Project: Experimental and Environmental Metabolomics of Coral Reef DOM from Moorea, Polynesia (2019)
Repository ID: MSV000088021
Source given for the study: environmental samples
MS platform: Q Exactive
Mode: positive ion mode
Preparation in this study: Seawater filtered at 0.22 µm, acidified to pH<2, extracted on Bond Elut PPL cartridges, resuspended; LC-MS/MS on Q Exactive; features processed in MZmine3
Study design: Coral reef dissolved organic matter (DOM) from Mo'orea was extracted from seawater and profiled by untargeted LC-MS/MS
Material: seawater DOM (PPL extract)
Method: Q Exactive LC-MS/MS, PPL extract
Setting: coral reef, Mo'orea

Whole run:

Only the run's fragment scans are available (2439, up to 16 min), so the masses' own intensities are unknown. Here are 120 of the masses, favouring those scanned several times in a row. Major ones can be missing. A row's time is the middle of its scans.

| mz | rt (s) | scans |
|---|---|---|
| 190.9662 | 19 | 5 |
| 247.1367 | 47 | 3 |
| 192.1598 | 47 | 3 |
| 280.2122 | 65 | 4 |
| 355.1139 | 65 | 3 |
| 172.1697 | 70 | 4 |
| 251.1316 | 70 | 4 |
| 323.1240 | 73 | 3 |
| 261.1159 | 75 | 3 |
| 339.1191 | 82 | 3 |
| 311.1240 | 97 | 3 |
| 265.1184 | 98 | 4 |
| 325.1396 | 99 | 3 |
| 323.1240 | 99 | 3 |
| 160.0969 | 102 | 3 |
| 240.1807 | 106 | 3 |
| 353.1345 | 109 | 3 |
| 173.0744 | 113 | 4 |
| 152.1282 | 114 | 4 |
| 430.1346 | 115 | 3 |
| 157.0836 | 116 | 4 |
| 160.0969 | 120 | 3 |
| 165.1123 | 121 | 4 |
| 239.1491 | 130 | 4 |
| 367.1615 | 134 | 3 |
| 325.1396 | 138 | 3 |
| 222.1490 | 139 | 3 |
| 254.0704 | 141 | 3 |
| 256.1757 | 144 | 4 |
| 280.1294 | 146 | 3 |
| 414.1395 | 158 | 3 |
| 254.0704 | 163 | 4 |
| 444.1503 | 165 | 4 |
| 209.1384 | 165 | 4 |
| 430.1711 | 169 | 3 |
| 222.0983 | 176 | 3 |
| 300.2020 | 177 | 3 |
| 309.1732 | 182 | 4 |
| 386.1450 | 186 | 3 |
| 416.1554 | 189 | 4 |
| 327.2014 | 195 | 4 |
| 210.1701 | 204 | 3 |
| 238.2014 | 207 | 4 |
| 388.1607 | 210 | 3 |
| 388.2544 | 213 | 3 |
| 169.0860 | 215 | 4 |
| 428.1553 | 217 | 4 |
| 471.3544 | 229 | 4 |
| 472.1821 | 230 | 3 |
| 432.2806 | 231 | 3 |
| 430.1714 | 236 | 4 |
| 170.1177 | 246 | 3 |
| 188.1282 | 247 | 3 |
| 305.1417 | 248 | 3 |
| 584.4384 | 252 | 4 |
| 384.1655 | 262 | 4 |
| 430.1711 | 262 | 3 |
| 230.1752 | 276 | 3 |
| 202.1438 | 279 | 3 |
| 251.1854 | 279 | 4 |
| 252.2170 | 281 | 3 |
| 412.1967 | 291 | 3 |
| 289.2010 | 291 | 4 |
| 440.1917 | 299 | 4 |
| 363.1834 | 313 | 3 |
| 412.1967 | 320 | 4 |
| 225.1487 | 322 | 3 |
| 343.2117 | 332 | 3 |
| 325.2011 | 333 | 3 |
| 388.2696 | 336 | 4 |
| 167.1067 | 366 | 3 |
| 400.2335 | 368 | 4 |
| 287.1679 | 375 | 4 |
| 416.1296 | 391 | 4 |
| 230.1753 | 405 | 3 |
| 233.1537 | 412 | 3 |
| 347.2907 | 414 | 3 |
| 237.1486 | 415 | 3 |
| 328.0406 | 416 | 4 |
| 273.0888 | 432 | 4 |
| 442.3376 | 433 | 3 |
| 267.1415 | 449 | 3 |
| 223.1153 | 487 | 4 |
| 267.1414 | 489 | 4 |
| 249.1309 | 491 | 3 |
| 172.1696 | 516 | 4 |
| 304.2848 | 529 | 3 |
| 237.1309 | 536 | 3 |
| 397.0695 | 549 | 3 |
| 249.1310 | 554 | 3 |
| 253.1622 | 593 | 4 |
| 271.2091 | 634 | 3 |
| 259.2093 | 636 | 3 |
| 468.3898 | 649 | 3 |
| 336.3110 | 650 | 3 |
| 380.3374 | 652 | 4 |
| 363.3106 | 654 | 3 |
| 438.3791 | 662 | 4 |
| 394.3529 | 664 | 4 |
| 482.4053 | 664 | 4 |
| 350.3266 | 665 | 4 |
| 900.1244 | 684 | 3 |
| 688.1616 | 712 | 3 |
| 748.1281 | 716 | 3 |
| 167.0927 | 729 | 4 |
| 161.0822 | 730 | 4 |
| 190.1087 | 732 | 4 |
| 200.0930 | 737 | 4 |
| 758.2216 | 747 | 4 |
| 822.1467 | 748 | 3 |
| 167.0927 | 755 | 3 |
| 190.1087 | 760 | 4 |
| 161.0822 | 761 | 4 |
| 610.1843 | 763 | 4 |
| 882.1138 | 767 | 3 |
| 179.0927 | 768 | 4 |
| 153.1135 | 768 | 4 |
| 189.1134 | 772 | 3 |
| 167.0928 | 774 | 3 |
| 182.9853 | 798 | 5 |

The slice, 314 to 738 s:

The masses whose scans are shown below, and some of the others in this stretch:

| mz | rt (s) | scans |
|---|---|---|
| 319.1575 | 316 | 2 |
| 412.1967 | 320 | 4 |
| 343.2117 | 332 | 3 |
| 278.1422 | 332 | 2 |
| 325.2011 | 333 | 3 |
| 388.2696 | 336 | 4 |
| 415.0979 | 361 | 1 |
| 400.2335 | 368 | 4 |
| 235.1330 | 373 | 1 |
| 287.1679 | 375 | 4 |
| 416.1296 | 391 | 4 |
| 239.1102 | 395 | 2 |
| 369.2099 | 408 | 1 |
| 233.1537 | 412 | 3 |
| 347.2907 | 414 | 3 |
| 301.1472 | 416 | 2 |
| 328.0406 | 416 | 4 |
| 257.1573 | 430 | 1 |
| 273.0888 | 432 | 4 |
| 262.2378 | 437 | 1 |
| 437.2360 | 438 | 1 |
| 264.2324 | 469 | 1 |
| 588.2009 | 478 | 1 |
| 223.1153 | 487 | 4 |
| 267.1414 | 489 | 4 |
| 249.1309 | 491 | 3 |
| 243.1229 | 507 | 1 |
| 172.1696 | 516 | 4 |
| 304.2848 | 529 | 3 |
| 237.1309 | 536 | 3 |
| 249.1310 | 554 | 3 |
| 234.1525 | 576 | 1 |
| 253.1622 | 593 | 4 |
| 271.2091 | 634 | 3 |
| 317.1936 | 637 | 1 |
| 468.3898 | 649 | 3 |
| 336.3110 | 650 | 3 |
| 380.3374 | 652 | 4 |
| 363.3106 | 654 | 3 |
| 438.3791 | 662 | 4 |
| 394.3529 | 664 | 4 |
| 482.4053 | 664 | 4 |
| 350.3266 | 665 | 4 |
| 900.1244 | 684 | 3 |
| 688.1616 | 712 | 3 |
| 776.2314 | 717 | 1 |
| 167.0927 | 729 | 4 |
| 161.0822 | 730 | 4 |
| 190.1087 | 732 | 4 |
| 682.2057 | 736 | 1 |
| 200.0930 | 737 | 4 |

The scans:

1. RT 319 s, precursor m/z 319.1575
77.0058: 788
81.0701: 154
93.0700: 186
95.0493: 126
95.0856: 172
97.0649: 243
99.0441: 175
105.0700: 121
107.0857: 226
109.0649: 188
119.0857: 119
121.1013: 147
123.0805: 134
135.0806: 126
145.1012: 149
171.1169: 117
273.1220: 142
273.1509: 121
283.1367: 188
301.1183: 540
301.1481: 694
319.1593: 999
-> Precursor loses H2O to 301.1481, 2 H2O to 283.1367. Tentative composition C15H27O5S+. This ion alone may not settle the call. Estimated probability 0.82.

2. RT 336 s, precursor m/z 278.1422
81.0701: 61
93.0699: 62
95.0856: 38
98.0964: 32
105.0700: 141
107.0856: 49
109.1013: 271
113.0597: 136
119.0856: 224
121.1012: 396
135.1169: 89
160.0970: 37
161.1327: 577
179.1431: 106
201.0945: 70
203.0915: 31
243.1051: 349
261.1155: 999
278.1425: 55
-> Peaks explained: 261.1155 C12H21O4S+, 243.1051 C12H19O3S+, 121.1012 C9H13+, 119.0856 C9H11+, 109.1013 C8H13+, 105.0700 C8H9+. Ion C12H24NO4S+, likely [M+NH4]+ of C12H20O4S; structure open. Estimated probability 0.87.

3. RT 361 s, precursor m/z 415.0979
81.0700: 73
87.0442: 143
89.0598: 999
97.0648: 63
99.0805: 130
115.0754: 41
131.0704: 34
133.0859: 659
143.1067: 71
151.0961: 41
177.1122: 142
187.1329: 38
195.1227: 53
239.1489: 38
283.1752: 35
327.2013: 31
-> By mass alone: 133.0859 C6H13O3+, 99.0805 C6H11O+, 89.0598 C4H9O2+, 87.0442 C4H7O2+, 81.0700 C6H9+. Candidate ion formulas, none certain: C16H19N2O11+ 0.35; C12H25NaO12P+ 0.10. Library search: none.

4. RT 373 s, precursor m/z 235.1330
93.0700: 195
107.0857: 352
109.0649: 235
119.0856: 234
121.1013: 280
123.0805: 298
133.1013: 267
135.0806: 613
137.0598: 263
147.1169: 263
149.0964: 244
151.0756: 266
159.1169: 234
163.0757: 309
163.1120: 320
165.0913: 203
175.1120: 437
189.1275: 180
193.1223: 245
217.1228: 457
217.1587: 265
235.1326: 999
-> Level 3: related to the [M+H]+ ion of Eremofortin B, C=C(C)C1CC2(C)C(=CC1=O)C1OC1C(O)C2C, with -CH2 (-14.0157 Da). So [M+H]+ of C14H18O3. The scaffold is a hypothesis.

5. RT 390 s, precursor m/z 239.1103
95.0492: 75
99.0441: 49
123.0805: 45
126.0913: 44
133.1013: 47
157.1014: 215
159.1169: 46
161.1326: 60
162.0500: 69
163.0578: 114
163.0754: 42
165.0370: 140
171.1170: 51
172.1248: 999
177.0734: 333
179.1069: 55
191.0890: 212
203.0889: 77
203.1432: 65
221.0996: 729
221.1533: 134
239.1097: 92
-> Assigned ions: 221.0996 C13H17OS+, 177.0734 C11H13S+, 157.1014 C12H13+. Composition C13H19O2S+; not identified further. Estimated probability 0.97.

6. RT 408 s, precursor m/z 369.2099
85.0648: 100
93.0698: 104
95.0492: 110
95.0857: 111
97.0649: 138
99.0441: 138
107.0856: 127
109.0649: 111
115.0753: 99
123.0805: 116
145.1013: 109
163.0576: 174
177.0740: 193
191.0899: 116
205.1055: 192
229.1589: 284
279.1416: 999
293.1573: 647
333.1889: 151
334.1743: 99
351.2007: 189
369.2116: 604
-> Assigned product ions: 293.1573 C17H25O2S+, 279.1416 C16H23O2S+, 229.1589 C16H21O+, 177.0740 C11H13S+. The ion is best explained as C20H33O4S+.

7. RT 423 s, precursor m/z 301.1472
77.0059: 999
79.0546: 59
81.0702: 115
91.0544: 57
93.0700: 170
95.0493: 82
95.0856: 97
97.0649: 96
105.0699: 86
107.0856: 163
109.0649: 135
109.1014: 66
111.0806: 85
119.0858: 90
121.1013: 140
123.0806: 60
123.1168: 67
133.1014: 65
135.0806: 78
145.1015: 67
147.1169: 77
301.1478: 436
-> Fragment formulas: 121.1013 C9H13+, 107.0856 C8H11+, 93.0700 C7H9+, 77.0059 C2H5OS+. Formula only (level 4): ion C15H25O4S+; adduct uncertain.

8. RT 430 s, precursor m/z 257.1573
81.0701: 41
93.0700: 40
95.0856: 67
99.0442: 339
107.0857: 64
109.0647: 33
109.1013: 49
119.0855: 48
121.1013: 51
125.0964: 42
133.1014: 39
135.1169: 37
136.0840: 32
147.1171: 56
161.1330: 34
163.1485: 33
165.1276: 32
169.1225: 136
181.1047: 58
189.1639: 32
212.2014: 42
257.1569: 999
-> Tentative composition C14H25O2S+. Estimated probability 0.57.

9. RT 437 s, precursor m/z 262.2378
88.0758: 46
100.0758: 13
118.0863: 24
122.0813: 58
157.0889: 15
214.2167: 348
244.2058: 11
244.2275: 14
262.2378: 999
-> Fragments: 214.2167 C13H28NO+, 122.0813 C4H12NO3+. Composition C14H32NO3+; not identified further. Estimated probability 0.98.

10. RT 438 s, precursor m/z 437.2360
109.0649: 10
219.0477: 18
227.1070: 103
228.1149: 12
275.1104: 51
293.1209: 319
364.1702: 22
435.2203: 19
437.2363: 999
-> Candidate ion formulas, none certain: C24H37O5S+ 0.49; C18H38NaO10+ 0.32. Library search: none.

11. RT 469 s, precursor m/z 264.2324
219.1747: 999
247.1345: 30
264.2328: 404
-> Composition C17H30NO+; not identified further. Estimated probability 0.99. Likely class: Benzene and substituted derivatives.

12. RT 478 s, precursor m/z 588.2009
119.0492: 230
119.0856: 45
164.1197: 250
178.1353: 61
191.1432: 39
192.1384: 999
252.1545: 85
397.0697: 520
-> Candidate ion formulas, none certain: C28H34N3O9S+ 0.16. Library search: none.

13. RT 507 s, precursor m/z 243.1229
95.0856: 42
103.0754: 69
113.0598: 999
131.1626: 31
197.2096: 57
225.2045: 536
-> By mass alone: 113.0598 C6H9O2+, 103.0754 C5H11O2+. No confident formula. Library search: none.

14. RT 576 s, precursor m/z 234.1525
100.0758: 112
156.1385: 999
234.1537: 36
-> Tentative composition C11H24NO2S+. Estimated probability 0.57.

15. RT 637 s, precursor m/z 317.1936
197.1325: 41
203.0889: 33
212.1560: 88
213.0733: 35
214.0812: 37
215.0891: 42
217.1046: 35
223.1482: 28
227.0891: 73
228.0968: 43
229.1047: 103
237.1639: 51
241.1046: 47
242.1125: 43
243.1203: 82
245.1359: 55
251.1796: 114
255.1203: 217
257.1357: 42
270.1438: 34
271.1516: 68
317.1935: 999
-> The ion is best explained as C20H29OS+.

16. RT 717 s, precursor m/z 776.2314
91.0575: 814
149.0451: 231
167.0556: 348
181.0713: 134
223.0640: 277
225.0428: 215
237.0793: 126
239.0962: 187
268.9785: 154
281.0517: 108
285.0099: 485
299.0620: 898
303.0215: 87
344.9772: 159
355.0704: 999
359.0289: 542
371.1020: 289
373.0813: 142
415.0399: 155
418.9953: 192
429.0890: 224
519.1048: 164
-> By mass alone: 149.0451 C5H9O5+. No confident formula. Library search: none.

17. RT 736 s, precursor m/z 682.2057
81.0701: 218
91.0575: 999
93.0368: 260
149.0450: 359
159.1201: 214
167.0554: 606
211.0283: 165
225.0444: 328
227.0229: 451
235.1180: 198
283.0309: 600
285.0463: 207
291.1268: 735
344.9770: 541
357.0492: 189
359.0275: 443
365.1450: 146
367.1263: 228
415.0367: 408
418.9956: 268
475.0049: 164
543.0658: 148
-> By mass alone: 149.0450 C5H9O5+, 81.0701 C6H9+. No confident formula. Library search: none.

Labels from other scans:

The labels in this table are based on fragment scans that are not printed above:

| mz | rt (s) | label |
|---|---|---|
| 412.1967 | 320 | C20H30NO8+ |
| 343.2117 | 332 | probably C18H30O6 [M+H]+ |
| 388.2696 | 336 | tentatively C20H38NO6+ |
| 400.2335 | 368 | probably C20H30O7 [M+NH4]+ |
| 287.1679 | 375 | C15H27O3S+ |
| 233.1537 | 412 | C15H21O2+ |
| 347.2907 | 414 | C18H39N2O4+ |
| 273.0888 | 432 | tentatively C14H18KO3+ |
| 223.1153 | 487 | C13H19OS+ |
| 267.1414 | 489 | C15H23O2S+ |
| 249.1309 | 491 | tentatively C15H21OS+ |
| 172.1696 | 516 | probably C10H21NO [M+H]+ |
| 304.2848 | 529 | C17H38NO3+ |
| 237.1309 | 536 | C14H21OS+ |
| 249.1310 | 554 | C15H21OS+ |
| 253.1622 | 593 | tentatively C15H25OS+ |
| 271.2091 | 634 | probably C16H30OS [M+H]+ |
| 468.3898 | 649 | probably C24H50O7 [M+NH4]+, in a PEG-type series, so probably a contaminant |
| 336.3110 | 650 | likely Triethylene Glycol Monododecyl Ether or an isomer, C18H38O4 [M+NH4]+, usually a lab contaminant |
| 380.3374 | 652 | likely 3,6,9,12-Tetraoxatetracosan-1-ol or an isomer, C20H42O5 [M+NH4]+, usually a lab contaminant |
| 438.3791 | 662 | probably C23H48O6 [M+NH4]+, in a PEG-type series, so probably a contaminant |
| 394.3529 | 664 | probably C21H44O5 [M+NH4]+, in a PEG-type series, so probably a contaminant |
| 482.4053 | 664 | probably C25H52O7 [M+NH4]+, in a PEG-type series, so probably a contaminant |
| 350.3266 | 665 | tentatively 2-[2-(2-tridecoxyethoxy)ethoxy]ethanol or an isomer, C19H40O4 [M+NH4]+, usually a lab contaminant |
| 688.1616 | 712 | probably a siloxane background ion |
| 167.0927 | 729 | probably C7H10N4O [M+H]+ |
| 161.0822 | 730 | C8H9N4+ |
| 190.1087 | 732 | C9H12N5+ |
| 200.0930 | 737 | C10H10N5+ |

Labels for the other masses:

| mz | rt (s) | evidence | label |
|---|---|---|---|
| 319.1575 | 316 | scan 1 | tentatively C15H27O5S+ |
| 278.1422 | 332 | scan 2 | probably C12H20O4S [M+NH4]+ |
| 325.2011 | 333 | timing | probably [M+H-H2O]+ of the molecule that gives 343.2117 (C18H30O6) |
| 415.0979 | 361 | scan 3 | unknown |
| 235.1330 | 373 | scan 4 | probably C14H18O3 [M+H]+ |
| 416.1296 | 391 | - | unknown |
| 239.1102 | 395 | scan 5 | C13H19O2S+ |
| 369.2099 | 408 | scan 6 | C20H33O4S+ |
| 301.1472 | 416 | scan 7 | C15H25O4S+ |
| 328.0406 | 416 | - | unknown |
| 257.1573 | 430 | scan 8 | tentatively C14H25O2S+ |
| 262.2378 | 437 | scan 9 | C14H32NO3+ |
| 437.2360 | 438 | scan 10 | unknown |
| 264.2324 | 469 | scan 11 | C17H30NO+ |
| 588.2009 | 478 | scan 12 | unknown |
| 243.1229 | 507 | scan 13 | unknown |
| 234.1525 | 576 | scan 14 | tentatively C11H24NO2S+ |
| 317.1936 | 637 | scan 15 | C20H29OS+ |
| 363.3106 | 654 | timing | probably [M+H]+ of the molecule that gives 380.3374 (likely 3,6,9,12-Tetraoxatetracosan-1-ol or an isomer), usually a lab contaminant |
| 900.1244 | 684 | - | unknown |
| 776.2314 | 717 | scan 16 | unknown |
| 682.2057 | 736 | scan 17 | unknown |

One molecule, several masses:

- At 332 s, 2 masses probably come from one molecule, C18H30O6: 343.2117 [M+H]+ and 325.2011 [M+H-H2O]+.
- At 652 s, 2 masses probably come from one molecule, likely 3,6,9,12-Tetraoxatetracosan-1-ol or an isomer (C20H42O5), usually a lab contaminant: 380.3374 [M+NH4]+ and 363.3106 [M+H]+.